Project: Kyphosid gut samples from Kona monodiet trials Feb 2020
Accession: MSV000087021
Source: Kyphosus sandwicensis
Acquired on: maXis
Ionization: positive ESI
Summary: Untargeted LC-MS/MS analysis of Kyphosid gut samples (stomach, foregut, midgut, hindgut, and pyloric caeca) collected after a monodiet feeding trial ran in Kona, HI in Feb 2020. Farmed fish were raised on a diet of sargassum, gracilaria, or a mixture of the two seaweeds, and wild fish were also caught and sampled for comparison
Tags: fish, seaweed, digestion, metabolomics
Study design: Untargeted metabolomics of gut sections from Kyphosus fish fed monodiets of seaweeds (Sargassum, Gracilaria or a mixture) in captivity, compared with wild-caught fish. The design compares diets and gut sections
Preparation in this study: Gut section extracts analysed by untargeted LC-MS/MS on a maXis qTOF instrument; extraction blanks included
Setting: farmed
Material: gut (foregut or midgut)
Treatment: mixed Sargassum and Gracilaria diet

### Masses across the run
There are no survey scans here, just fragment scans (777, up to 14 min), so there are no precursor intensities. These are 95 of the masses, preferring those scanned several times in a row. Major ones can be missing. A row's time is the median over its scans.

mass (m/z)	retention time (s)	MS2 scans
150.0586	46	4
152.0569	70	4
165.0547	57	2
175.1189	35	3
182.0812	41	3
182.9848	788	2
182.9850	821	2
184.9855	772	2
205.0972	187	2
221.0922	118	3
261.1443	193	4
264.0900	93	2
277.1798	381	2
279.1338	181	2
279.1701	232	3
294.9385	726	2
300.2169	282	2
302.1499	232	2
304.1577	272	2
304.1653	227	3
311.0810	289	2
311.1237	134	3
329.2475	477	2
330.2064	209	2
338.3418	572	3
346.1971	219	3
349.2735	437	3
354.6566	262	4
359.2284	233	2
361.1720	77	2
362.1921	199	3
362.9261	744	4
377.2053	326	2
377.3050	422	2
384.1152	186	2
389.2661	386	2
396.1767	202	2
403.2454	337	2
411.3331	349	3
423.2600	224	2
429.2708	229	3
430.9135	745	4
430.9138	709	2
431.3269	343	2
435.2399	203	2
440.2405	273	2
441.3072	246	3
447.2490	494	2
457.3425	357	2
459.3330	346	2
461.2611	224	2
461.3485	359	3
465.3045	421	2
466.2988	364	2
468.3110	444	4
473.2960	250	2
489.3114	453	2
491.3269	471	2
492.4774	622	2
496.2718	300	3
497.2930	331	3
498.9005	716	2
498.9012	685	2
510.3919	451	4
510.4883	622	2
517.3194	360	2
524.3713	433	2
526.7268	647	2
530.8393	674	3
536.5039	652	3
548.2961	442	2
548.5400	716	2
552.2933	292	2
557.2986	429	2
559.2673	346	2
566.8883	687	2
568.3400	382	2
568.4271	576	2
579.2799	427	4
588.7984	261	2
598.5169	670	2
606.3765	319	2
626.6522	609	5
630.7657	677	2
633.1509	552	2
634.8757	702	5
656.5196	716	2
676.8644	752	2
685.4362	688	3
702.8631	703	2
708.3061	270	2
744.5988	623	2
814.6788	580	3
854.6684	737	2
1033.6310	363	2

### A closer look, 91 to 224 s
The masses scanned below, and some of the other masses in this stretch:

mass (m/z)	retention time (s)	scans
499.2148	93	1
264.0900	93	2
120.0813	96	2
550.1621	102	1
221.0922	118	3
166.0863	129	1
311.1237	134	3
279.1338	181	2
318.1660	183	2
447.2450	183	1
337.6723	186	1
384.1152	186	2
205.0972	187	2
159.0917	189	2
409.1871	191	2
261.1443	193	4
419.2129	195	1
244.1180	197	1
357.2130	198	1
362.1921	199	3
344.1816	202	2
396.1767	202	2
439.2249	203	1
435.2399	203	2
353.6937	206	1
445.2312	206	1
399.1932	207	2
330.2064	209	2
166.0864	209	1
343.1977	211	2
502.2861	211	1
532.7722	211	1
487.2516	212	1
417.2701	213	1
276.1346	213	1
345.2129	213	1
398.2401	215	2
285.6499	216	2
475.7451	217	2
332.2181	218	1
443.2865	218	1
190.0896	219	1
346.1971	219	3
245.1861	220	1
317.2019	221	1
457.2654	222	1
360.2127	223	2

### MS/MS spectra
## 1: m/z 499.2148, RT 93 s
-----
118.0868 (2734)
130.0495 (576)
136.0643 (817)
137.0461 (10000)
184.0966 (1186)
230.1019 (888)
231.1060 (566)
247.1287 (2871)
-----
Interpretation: Fragments with one fitting formula: 137.0461 C5H5N4O+, 118.0868 C5H12NO2+.

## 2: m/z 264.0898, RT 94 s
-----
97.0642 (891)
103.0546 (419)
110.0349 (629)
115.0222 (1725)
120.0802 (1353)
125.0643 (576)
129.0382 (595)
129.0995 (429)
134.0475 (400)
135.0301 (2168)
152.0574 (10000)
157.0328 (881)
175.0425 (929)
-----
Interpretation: Fragments with one fitting formula: 135.0301 C5H3N4O+, 110.0349 C4H4N3O+.

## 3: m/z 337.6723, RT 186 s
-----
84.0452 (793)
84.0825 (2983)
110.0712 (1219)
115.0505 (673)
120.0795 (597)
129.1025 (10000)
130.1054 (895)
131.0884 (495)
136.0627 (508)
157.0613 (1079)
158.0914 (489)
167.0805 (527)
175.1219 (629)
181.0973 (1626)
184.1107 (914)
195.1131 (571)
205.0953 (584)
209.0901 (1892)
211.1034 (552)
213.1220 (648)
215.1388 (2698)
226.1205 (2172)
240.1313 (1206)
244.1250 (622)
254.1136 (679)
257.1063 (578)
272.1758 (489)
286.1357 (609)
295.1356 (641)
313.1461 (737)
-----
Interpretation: Fragments with one fitting formula: 129.1025 C6H13N2O+, 115.0505 C4H7N2O2+, 110.0712 C5H8N3+.

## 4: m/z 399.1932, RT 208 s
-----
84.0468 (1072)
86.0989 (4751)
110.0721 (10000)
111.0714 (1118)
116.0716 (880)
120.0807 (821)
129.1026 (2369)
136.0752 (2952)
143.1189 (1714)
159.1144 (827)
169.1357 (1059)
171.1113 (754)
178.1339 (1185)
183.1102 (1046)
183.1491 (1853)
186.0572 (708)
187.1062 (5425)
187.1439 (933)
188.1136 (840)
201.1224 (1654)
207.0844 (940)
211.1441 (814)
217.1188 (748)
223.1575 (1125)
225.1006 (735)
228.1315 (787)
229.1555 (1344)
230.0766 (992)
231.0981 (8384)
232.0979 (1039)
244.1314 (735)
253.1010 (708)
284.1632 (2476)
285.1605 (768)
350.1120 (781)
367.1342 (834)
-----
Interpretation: Fragments with one fitting formula: 129.1026 C6H13N2O+, 120.0807 C8H10N+.

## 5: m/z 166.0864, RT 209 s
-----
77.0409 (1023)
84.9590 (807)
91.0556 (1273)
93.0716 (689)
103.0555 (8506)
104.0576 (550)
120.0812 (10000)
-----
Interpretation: Best ion formula, uncertain: C9H12NO2+. Possibly formed in the source.

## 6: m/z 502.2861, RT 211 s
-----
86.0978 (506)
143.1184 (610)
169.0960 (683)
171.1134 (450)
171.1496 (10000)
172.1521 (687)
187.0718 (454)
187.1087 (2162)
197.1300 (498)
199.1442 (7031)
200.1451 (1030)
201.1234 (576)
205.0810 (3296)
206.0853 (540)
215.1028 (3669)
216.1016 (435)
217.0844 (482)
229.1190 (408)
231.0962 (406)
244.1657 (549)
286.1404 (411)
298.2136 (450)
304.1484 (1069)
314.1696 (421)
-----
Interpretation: Fragments with one fitting formula: 171.1496 C9H19N2O+, 143.1184 C7H15N2O+.

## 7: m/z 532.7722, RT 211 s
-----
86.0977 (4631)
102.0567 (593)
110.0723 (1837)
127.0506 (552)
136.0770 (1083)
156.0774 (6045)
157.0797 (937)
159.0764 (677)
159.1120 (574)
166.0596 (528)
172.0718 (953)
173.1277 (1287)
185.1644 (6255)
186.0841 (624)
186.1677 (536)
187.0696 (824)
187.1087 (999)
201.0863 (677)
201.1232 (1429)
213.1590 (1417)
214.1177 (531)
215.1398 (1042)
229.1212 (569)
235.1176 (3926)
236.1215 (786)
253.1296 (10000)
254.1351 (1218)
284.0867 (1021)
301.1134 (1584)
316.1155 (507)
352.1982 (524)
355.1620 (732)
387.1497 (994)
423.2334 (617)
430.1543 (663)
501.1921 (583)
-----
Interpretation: Fragments with one fitting formula: 172.0718 C6H10N3O3+, 159.0764 C6H11N2O3+, 156.0774 C6H10N3O2+, 127.0506 C5H7N2O2+.

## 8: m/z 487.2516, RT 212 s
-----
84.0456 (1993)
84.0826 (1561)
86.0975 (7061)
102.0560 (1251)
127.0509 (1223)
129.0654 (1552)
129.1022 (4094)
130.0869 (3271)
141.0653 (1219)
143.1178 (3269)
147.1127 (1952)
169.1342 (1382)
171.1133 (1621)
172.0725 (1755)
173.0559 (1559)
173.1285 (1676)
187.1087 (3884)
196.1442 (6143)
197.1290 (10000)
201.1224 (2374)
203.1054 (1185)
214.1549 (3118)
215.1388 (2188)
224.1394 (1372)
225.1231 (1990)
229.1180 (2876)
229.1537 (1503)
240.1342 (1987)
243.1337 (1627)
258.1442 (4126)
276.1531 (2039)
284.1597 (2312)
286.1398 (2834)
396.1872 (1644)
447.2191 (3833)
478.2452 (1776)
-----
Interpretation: Best ion formula, uncertain: C20H35N6O8+. This ion alone may not settle the call. Confidence 0.52.
Peak formulas, by exact mass: 86.0975 = C5H12N+; 102.0560 = C4H8NO2+; 127.0509 = C5H7N2O2+; 129.0654 = C5H9N2O2+; 129.1022 = C6H13N2O+; 130.0869 = C6H12NO2+; 141.0653 = C6H9N2O2+; 143.1178 = C7H15N2O+; 147.1127 = C6H15N2O2+; 169.1342 = C9H17N2O+; 171.1133 = C8H15N2O2+; 172.0725 = C6H10N3O3+; 173.0559 = C6H9N2O4+; 173.1285 = C8H17N2O2+; 187.1087 = C8H15N2O3+; 196.1442 = C10H18N3O+; 197.1290 = C10H17N2O2+; 214.1549 = C10H20N3O2+; 215.1388 = C10H19N2O3+; 224.1394 = C11H18N3O2+; 225.1231 = C11H17N2O3+; 229.1180 = C10H17N2O4+; 240.1342 = C11H18N3O3+; 243.1337 = C11H19N2O4+; 258.1442 = C9H18N6O3+•; 284.1597 = C11H20N6O3+•; 286.1398 = C12H20N3O5+; 396.1872 = C17H26N5O6+ (loss of C3H9NO2)

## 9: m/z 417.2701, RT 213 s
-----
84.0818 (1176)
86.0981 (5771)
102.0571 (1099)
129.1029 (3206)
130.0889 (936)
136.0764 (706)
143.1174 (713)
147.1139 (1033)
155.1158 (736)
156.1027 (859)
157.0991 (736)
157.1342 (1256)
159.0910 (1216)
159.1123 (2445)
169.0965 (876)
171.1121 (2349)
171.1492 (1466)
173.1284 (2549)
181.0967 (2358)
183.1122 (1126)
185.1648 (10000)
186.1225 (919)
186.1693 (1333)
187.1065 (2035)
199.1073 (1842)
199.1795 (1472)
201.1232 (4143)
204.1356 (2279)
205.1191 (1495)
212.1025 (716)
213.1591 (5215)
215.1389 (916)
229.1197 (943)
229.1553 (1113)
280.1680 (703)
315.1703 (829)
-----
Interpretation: Best ion formula, uncertain: C19H37N4O6+. Confidence 0.59.
Peak formulas, by exact mass: 84.0818 = C5H10N+; 129.1029 = C6H13N2O+; 136.0764 = C8H10NO+; 143.1174 = C7H15N2O+; 147.1139 = C6H15N2O2+; 156.1027 = C8H14NO2+; 157.1342 = C8H17N2O+; 159.1123 = C7H15N2O2+; 169.0965 = C8H13N2O2+; 171.1492 = C9H19N2O+; 173.1284 = C8H17N2O2+; 181.0967 = C9H13N2O2+; 185.1648 = C10H21N2O+; 199.1073 = C9H15N2O3+; 201.1232 = C9H17N2O3+; 204.1356 = C8H18N3O3+; 205.1191 = C8H17N2O4+; 212.1025 = C9H14N3O3+; 215.1389 = C10H19N2O3+; 229.1197 = C10H17N2O4+ (loss of C9H20N2O2); 229.1553 = C11H21N2O3+ (loss of C8H16N2O3)

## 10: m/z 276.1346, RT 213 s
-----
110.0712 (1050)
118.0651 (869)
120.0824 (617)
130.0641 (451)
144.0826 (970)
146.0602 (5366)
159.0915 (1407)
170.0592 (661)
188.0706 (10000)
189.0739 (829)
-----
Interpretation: [M+H]+ of C14H17N3O3; probably Alanyl-tryptophan, CC(N)C(=O)NC(Cc1c[nH]c2ccccc12)C(=O)O or a near isomer. Confidence 0.71. Class: Carboxylic acids and derivatives.
Peak formulas, by exact mass: 110.0712 = C5H8N3+ (loss of C9H10O3); 118.0651 = C8H8N+ (loss of C6H10N2O3); 146.0602 = C9H8NO+ (loss of C5H10N2O2); 159.0915 = C10H11N2+ (loss of C4H7NO3); 188.0706 = C11H10NO2+ (loss of C3H8N2O)

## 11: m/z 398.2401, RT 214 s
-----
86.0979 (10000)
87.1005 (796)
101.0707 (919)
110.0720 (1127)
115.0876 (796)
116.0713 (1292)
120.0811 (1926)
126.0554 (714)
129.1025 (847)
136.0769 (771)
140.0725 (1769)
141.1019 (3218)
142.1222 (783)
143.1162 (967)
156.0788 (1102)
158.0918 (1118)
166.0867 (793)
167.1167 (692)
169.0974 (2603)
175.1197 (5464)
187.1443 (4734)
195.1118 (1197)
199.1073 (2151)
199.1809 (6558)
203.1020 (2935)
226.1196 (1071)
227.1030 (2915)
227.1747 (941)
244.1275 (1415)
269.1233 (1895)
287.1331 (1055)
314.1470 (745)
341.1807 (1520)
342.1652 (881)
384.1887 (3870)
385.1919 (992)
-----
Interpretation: Fragments with one fitting formula: 169.0974 C8H13N2O2+, 129.1025 C6H13N2O+, 126.0554 C6H8NO2+, 120.0811 C8H10N+, 116.0713 C5H10NO2+, 101.0707 C4H9N2O+.

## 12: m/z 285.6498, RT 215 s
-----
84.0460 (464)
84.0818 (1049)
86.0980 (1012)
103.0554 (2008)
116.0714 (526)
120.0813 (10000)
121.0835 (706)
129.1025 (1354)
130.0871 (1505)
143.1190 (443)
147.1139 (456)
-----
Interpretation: Unassigned.

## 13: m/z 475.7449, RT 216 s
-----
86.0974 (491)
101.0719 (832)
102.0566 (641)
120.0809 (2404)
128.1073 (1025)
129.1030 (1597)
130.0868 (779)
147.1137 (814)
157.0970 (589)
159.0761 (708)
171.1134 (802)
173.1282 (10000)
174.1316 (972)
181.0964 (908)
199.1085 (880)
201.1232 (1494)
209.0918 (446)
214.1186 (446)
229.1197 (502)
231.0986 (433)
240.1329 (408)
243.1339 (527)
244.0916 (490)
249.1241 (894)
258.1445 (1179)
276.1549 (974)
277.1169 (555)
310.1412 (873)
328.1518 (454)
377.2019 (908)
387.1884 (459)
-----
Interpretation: Fragments with one fitting formula: 171.1134 C8H15N2O2+, 147.1137 C6H15N2O2+, 130.0868 C6H12NO2+, 129.1030 C6H13N2O+, 128.1073 C7H14NO+, 120.0809 C8H10N+.

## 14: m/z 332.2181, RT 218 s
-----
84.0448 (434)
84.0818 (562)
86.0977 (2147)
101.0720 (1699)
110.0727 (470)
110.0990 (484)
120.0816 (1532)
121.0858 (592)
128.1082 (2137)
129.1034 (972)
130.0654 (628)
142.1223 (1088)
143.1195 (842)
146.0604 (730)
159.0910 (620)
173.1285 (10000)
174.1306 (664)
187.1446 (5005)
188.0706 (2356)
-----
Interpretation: Likely formula C15H29N3O5 ([M+H]+, ion C15H30N3O5+). Confidence 0.96.
Peak formulas, by exact mass: 84.0448 = C4H6NO+; 84.0818 = C5H10N+; 101.0720 = C4H9N2O+; 120.0816 = C8H10N+; 128.1082 = C7H14NO+; 129.1034 = C6H13N2O+; 130.0654 = C9H8N+; 142.1223 = C8H16NO+ (loss of C7H14N2O4); 146.0604 = C9H8NO+; 173.1285 = C8H17N2O2+ (loss of C7H13NO3); 187.1446 = C9H19N2O2+ (loss of C6H11NO3)
Chance of each structure for C15H29N3O5 [M+H]+: Thr-Val-Ile, CCC(C)C(NC(=O)C(NC(=O)C(N)C(C)O)C(C)C)C(=O)O 0.19; Thr-Val-Leu, CC(C)CC(NC(=O)C(NC(=O)C(N)C(C)O)C(C)C)C(=O)O 0.17; not listed 0.64

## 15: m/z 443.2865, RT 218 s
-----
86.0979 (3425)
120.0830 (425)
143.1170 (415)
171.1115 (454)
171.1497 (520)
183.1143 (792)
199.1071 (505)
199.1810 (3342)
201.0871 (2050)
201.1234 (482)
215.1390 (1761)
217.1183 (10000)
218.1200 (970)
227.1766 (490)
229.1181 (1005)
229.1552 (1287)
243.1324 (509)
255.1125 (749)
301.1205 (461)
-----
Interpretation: Likely formula C21H38N4O6 ([M+H]+, ion C21H39N4O6+). Confidence 0.96.
Peak formulas, by exact mass: 171.1497 = C9H19N2O+; 199.1810 = C11H23N2O+; 201.0871 = C8H13N2O4+; 201.1234 = C9H17N2O3+; 215.1390 = C10H19N2O3+; 217.1183 = C9H17N2O4+; 227.1766 = C12H23N2O2+; 229.1181 = C10H17N2O4+; 229.1552 = C11H21N2O3+
Chance of each structure for C21H38N4O6 [M+H]+: CCC(C)C(N)C(=O)NC(C(=O)N1CCCC1C(=O)NC(C(=O)O)C(C)O)C(C)CC (in silico) 0.04; CCC(C)C(NC(=O)C(N)CC(C)C)C(=O)N1CCCC1C(=O)NC(C(=O)O)C(C)O (in silico) 0.03; CC(C)CC(N)C(=O)NC(CC(C)C)C(=O)N1CCCC1C(=O)NC(C(=O)O)C(C)O (in silico) 0.03; not listed 0.90

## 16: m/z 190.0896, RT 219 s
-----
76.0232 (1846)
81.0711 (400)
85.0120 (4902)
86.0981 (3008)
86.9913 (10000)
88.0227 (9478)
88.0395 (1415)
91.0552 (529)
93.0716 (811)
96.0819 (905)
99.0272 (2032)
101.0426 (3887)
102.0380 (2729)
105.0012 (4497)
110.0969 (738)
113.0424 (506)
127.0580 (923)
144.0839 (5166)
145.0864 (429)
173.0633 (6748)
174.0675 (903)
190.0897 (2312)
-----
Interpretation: Ion formula C8H16NO2S+; adduct and structure open.

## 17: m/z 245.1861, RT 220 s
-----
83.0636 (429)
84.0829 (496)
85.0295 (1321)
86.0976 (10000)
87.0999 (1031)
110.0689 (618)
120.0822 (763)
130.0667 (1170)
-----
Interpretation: Ion formula C12H25N2O3+; adduct and structure open. A better scan would help confirm this.

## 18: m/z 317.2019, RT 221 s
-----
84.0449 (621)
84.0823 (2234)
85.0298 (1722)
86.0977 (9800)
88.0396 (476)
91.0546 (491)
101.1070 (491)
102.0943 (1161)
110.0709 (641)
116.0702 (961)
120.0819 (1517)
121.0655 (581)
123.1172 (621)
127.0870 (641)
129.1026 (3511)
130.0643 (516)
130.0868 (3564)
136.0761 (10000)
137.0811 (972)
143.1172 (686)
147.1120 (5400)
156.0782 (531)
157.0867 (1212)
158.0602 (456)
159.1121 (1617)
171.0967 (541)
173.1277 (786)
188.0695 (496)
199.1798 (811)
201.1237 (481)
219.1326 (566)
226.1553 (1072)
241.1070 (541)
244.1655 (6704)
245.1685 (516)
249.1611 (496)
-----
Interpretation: Fragments with one fitting formula: 130.0868 C6H12NO2+, 129.1026 C6H13N2O+, 127.0870 C6H11N2O+, 123.1172 C9H15+, 84.0449 C4H6NO+.

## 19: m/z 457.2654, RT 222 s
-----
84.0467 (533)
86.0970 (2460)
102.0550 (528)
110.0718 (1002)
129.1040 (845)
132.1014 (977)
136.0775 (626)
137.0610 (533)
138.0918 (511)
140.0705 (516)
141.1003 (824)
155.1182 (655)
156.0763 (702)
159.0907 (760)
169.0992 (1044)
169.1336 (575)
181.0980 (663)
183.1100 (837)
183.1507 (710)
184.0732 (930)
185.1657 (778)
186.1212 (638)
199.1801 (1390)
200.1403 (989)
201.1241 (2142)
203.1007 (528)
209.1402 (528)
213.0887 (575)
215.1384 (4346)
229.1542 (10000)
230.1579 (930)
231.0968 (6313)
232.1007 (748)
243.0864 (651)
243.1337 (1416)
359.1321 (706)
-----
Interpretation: Likely formula C21H36N4O7 ([M+H]+, ion C21H37N4O7+). Confidence 0.79.
Peak formulas, by exact mass: 86.0970 = C5H12N+; 102.0550 = C4H8NO2+; 110.0718 = C5H8N3+; 132.1014 = C6H14NO2+; 138.0918 = C8H12NO+; 140.0705 = C7H10NO2+; 155.1182 = C8H15N2O+; 156.0763 = C6H10N3O2+; 169.1336 = C9H17N2O+; 181.0980 = C9H13N2O2+; 183.1100 = C4H15N4O4+; 185.1657 = C10H21N2O+; 199.1801 = C11H23N2O+; 200.1403 = C9H18N3O2+; 201.1241 = C9H17N2O3+; 209.1402 = C10H17N4O+; 229.1542 = C11H21N2O3+; 243.0864 = C11H15O6+; 243.1337 = C11H19N2O4+

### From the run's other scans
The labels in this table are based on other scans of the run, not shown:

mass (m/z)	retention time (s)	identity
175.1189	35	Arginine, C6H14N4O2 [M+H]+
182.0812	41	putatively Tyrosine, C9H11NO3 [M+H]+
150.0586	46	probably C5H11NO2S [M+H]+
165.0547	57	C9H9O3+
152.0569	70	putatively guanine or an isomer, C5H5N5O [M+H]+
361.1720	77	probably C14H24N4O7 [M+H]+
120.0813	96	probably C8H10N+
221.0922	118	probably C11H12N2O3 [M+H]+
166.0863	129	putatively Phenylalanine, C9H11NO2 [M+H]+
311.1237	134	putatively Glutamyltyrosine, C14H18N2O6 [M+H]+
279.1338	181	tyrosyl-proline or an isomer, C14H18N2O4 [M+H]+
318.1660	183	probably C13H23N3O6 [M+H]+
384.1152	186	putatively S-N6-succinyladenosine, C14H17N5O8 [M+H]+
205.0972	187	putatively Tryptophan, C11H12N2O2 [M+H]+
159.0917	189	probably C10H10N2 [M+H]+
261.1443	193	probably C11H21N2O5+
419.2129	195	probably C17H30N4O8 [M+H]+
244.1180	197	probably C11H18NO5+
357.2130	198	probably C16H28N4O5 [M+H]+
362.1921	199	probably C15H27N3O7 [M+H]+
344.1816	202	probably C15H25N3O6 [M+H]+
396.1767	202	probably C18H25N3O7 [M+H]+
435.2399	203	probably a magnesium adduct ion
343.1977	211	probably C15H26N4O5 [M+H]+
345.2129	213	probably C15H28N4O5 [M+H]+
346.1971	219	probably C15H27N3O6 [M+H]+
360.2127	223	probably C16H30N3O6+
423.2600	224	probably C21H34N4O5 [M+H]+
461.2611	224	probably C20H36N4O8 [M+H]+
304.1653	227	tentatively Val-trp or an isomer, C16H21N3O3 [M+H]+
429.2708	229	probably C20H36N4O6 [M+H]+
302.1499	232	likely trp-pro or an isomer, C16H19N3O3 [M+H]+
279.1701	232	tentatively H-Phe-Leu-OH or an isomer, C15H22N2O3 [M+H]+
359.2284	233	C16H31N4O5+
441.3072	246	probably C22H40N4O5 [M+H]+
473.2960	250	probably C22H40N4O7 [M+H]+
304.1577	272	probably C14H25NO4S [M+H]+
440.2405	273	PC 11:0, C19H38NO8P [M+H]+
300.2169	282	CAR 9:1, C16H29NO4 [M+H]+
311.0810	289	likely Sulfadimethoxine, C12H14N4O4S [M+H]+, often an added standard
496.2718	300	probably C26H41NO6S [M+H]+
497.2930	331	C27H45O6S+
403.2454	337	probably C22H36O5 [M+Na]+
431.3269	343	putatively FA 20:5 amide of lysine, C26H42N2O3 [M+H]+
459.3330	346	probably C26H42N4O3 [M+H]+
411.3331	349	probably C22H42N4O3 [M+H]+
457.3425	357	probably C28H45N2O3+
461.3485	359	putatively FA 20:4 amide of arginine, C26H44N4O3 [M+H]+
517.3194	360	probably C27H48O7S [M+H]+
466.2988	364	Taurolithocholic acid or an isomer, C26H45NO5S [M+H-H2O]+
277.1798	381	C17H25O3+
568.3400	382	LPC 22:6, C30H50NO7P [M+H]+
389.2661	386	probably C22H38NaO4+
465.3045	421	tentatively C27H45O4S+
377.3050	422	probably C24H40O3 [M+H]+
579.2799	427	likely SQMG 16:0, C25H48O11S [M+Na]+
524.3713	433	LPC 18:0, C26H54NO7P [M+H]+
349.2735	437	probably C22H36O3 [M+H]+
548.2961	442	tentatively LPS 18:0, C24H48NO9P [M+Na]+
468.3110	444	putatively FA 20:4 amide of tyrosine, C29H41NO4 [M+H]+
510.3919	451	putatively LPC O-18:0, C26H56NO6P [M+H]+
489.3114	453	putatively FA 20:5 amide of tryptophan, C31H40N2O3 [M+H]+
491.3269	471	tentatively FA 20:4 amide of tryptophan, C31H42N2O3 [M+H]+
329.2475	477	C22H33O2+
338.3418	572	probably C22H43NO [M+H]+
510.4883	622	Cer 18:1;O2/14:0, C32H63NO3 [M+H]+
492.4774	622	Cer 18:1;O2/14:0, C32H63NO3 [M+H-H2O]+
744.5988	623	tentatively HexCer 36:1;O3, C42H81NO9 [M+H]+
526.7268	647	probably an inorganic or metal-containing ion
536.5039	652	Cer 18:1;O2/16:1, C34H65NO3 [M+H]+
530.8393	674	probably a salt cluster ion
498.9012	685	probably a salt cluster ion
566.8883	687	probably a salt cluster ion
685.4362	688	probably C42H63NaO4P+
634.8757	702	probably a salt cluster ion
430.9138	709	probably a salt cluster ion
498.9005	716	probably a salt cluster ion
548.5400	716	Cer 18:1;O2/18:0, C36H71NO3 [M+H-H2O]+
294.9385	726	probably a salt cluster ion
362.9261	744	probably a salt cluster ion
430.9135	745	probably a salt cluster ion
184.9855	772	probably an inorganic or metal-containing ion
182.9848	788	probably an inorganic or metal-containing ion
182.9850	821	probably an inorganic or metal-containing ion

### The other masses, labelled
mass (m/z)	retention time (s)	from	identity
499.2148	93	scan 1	unassigned
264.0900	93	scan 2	unassigned
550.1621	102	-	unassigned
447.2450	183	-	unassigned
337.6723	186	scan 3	unassigned
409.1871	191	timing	probably [2M+H]+ of the molecule that gives 205.0972 (putatively Tryptophan)
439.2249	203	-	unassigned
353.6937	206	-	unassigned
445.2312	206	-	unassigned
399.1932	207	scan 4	unassigned
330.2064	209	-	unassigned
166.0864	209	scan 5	tentatively C9H12NO2+
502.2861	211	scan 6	unassigned
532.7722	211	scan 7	unassigned
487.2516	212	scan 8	tentatively C20H35N6O8+
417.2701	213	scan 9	tentatively C19H37N4O6+
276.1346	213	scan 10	likely Alanyl-tryptophan or an isomer, C14H17N3O3 [M+H]+
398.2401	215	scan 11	unassigned
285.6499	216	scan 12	unassigned
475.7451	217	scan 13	unassigned
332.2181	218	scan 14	probably C15H29N3O5 [M+H]+
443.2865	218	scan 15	probably C21H38N4O6 [M+H]+
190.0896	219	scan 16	probably C8H16NO2S+
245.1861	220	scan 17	probably C12H25N2O3+
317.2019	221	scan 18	unassigned
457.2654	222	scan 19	probably C21H36N4O7 [M+H]+
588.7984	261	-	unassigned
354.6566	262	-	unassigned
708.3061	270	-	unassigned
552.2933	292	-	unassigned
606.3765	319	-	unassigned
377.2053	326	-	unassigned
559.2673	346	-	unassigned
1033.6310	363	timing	probably [2M+H]+ of the molecule that gives 517.3194 (C27H48O7S)
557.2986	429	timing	probably [M+H]+ of the molecule that gives 579.2799 (likely SQMG 16:0)
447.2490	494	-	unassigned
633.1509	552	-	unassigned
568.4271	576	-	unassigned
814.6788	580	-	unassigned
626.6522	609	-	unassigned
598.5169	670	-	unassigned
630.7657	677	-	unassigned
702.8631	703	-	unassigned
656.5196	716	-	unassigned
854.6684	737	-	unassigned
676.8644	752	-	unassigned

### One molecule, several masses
- At 187 s, 2 masses probably come from one molecule, putatively Tryptophan (C11H12N2O2): 205.0972 [M+H]+ and 409.1871 [2M+H]+.
- At 360 s, 2 masses probably come from one molecule, C27H48O7S: 517.3194 [M+H]+ and 1033.6310 [2M+H]+.
- At 427 s, 2 masses probably come from one molecule, likely SQMG 16:0 (C25H48O11S): 579.2799 [M+Na]+ and 557.2986 [M+H]+.